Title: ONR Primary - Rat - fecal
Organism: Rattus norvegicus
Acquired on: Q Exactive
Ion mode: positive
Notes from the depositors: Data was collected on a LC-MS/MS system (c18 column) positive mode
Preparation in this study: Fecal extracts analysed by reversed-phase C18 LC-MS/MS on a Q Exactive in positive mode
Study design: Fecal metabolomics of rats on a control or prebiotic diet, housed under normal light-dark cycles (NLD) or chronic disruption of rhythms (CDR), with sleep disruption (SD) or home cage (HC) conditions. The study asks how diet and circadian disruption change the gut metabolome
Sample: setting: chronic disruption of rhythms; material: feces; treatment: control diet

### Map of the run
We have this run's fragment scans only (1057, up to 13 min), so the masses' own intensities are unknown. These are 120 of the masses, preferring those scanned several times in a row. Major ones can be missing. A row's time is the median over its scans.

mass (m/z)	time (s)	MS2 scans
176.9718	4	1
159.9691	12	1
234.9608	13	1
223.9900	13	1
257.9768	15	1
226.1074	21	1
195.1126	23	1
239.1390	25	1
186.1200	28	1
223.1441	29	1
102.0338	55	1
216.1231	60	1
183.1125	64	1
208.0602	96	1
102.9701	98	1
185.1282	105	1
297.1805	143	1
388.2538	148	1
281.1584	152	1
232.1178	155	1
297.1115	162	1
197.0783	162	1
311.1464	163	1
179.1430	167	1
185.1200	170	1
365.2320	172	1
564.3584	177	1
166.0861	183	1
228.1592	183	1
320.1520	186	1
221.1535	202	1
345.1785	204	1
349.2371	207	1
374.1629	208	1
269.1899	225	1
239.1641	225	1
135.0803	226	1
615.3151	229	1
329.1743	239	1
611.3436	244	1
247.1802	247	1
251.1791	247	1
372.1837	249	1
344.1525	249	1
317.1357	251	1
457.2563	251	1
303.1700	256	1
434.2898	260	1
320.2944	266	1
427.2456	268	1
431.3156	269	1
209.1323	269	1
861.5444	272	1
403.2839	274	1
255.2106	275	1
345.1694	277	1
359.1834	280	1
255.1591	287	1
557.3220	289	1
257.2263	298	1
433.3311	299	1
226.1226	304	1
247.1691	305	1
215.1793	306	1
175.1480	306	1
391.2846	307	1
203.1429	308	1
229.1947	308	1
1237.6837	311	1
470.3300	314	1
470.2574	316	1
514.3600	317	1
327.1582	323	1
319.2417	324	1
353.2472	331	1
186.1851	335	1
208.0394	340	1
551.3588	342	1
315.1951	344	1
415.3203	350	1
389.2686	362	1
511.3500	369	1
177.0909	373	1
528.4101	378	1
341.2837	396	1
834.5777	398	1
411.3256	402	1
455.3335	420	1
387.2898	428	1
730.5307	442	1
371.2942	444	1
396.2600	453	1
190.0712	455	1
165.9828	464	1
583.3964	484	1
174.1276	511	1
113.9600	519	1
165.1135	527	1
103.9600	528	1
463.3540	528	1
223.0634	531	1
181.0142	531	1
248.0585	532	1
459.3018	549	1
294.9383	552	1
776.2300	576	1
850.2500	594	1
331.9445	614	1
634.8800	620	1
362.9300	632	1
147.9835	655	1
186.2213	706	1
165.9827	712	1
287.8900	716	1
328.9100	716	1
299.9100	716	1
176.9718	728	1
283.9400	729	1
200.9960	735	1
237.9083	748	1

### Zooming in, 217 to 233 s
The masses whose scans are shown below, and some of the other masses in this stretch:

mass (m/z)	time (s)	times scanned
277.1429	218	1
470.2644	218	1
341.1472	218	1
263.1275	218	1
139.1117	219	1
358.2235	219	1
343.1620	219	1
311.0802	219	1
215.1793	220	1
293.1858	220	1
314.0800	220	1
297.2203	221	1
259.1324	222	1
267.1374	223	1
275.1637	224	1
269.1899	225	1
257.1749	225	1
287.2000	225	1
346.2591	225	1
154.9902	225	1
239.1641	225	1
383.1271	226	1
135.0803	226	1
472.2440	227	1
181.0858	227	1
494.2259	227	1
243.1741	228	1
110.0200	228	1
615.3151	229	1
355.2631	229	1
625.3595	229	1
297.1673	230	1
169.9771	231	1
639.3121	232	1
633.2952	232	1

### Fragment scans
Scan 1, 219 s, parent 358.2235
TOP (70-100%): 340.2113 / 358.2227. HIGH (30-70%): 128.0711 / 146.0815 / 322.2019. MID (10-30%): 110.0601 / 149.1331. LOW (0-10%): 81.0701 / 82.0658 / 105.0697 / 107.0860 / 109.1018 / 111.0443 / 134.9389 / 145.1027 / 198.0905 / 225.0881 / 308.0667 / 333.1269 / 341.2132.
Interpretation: Precursor loses 2 H2O to 322.2019. By mass alone: 149.1331 C11H17+, 146.0815 C6H12NO3+, 128.0711 C6H10NO2+, 111.0443 C6H7O2+, 110.0601 C6H8NO+, 109.1018 C8H13+, 107.0860 C8H11+, 105.0697 C8H9+, 82.0658 C5H8N+, 81.0701 C6H9+.

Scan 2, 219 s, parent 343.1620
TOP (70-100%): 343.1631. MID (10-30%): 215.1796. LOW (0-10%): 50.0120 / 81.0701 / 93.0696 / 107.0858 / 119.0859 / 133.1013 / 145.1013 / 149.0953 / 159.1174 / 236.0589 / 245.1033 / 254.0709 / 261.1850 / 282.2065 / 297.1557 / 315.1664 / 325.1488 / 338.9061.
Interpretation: Best ion formula, uncertain: C17H24N2NaO4+. A better scan would help confirm this.
Peaks: 343.1631 C17H24N2NaO4+ (precursor) | 215.1796 C16H23+ | 159.1174 C12H15+ | 149.0953 C10H13O+ | 145.1013 C11H13+ | 133.1013 C10H13+ | 119.0859 C9H11+ | 107.0858 C8H11+ | 93.0696 C7H9+ | 81.0701 C6H9+

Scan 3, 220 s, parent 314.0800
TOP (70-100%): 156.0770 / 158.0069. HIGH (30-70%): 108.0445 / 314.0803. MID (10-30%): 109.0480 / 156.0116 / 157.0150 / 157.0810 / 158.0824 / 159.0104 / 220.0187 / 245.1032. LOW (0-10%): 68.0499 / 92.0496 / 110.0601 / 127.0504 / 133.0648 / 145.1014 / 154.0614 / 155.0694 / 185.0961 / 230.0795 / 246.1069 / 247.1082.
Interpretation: By mass alone: 156.0770 C6H10N3O2+, 154.0614 C6H8N3O2+, 108.0445 C6H6NO+, 92.0496 C6H6N+, 68.0499 C4H6N+.

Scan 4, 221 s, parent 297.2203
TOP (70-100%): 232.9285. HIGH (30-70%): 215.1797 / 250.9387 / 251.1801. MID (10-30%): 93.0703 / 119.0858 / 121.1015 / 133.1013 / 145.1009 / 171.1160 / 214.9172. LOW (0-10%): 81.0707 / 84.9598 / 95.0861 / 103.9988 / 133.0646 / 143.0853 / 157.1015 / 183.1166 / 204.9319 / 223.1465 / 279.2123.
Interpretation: By mass alone: 157.1015 C12H13+, 145.1009 C11H13+, 143.0853 C11H11+, 133.1013 C10H13+, 121.1015 C9H13+, 119.0858 C9H11+, 95.0861 C7H11+, 93.0703 C7H9+.

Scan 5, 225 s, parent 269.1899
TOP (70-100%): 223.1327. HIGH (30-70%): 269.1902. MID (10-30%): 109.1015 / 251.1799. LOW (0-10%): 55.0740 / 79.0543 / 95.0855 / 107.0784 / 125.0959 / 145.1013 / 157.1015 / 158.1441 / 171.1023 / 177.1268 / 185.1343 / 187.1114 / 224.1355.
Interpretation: Best ion formula, uncertain: C19H25O+.

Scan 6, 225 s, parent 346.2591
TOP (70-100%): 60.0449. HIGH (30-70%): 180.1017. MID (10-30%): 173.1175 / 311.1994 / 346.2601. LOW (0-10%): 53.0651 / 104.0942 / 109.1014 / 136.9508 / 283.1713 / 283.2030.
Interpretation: Best ion formula, uncertain: C18H36NO5+. A better scan would help confirm this.
Peaks: 346.2601 C18H36NO5+ (precursor) | 180.1017 C10H14NO2+ | 173.1175 C9H17O3+ | 109.1014 C8H13+ | 60.0449 C2H6NO+

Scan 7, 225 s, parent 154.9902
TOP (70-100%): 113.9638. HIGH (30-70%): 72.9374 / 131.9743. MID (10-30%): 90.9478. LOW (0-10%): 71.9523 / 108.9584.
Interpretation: Likely inorganic or metal-containing ion.

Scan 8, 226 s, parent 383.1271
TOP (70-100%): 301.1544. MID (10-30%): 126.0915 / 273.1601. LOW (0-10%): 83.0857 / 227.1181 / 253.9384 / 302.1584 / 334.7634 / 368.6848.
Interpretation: Formula candidates: C17H23N2O6S+, score 0.68. If right, neutral C17H22N2O6S, [M+H]+. If C17H23N2O6S+: peaks explained: 301.1544 C17H21N2O3+, 273.1601 C16H21N2O2+, 126.0915 C7H12NO+, 83.0857 C6H11+.

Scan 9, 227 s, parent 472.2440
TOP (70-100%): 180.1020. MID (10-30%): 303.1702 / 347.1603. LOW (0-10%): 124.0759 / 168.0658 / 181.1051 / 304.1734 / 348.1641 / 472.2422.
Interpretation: Best ion formula, uncertain: C25H34N3O6+. A better scan would help confirm this.
Peaks: 472.2422 C25H34N3O6+ (precursor) | 347.1603 C18H23N2O5+ | 303.1702 C17H23N2O3+ | 180.1020 C10H14NO2+ | 168.0658 C8H10NO3+ | 124.0759 C7H10NO+

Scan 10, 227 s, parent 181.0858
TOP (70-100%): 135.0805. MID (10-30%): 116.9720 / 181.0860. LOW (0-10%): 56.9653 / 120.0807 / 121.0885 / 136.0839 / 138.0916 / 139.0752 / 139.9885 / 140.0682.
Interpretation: Likely formula C10H12O3 ([M+H]+, ion C10H13O3+). A better scan would help confirm this.
Peaks: 181.0860 C10H13O3+ (precursor) | 135.0805 C9H11O+ (loss of CH2O2)

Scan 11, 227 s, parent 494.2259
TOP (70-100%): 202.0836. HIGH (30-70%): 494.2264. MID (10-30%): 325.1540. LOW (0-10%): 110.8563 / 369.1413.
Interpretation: Best ion formula, uncertain: C25H33N3NaO6+. This ion alone may not settle the call.
Peaks: 494.2264 C25H33N3NaO6+ (precursor) | 369.1413 C18H22N2NaO5+ | 325.1540 C19H21N2O3+ | 202.0836 C10H13NNaO2+

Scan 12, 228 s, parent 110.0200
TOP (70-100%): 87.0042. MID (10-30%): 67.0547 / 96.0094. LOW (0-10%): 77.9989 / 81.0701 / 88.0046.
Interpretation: Likely inorganic or metal-containing ion. A better scan would help confirm this.

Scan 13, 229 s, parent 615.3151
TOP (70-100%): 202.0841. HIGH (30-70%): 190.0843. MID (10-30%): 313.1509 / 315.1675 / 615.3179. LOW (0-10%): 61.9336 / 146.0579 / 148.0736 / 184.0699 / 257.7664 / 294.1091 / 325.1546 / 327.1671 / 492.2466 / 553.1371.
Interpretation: Tentatively Urobilinogen, CCC1=C(C)C(Cc2[nH]c(Cc3[nH]c(CC4NC(=O)C(C)=C4CC)c(C)c3CCC(=O)O)c(CCC(=O)O)c2C)NC1=O (C33H44N4O6, [M+Na]+).
Peaks: 615.3179 C33H44N4NaO6+ (precursor) | 492.2466 C26H35N3NaO5+ | 325.1546 C19H21N2O3+ | 313.1509 C13H21N4O5+ | 202.0841 C10H13NNaO2+ | 190.0843 C9H13NNaO2+ | 184.0699 C5H11N3NaO3+ | 148.0736 C7H11NNaO+ | 146.0579 C7H9NNaO+
Ranked candidates for C33H44N4O6 [M+Na]+: 67% Urobilinogen, CCC1=C(C)C(Cc2[nH]c(Cc3[nH]c(CC4NC(=O)C(C)=C4CC)c(C)c3CCC(=O)O)c(CCC(=O)O)c2C)NC1=O | 8% CCC1=C(C)C(Cc2[nH]c(Cc3[nH]c(CC4NC(=O)C(CC)=C4C)c(C)c3CCC(=O)O)c(CCC(=O)O)c2C)NC1=O | 25% not listed

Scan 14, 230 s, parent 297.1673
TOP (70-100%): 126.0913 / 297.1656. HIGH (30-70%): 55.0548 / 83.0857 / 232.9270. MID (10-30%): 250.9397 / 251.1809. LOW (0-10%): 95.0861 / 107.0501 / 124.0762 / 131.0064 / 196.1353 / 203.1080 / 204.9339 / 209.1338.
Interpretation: Likely inorganic or metal-containing ion. A better scan would help confirm this.

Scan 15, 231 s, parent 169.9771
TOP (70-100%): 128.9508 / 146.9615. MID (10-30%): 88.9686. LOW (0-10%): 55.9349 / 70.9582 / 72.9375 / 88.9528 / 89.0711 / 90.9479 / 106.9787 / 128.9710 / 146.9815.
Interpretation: Likely inorganic or metal-containing ion.

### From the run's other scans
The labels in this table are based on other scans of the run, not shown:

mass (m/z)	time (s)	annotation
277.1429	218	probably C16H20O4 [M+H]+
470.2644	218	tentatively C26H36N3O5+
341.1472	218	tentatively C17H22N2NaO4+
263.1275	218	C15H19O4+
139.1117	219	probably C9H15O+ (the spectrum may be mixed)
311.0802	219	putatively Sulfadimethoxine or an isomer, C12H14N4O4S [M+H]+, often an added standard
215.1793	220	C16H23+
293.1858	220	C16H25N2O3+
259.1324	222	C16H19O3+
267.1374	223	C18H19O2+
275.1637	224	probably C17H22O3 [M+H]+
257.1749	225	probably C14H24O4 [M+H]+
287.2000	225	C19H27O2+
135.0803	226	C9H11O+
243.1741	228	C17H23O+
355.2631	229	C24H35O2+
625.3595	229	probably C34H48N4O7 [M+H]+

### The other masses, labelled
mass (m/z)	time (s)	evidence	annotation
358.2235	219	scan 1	unassigned
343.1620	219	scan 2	tentatively C17H24N2NaO4+
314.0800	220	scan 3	unassigned
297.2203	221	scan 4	unassigned
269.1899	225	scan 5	tentatively C19H25O+
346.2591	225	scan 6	tentatively C18H36NO5+
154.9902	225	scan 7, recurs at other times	probably an inorganic or metal-containing ion (perhaps background, or a peak's tail)
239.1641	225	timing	probably [M+H-H2O]+ of the molecule that gives 257.1749 (C14H24O4)
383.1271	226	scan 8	unassigned
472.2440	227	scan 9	tentatively C25H34N3O6+
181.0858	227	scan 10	probably C10H12O3 [M+H]+
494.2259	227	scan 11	tentatively C25H33N3NaO6+
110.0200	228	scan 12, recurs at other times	probably an inorganic or metal-containing ion (perhaps background, or a peak's tail)
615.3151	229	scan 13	tentatively Urobilinogen, C33H44N4O6 [M+Na]+
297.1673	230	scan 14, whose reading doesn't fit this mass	unassigned
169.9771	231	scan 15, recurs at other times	probably an inorganic or metal-containing ion (perhaps background, or a peak's tail)
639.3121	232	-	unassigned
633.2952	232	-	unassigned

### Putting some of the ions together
- At 225 s, 2 masses probably come from one molecule, C14H24O4: 257.1749 [M+H]+ and 239.1641 [M+H-H2O]+.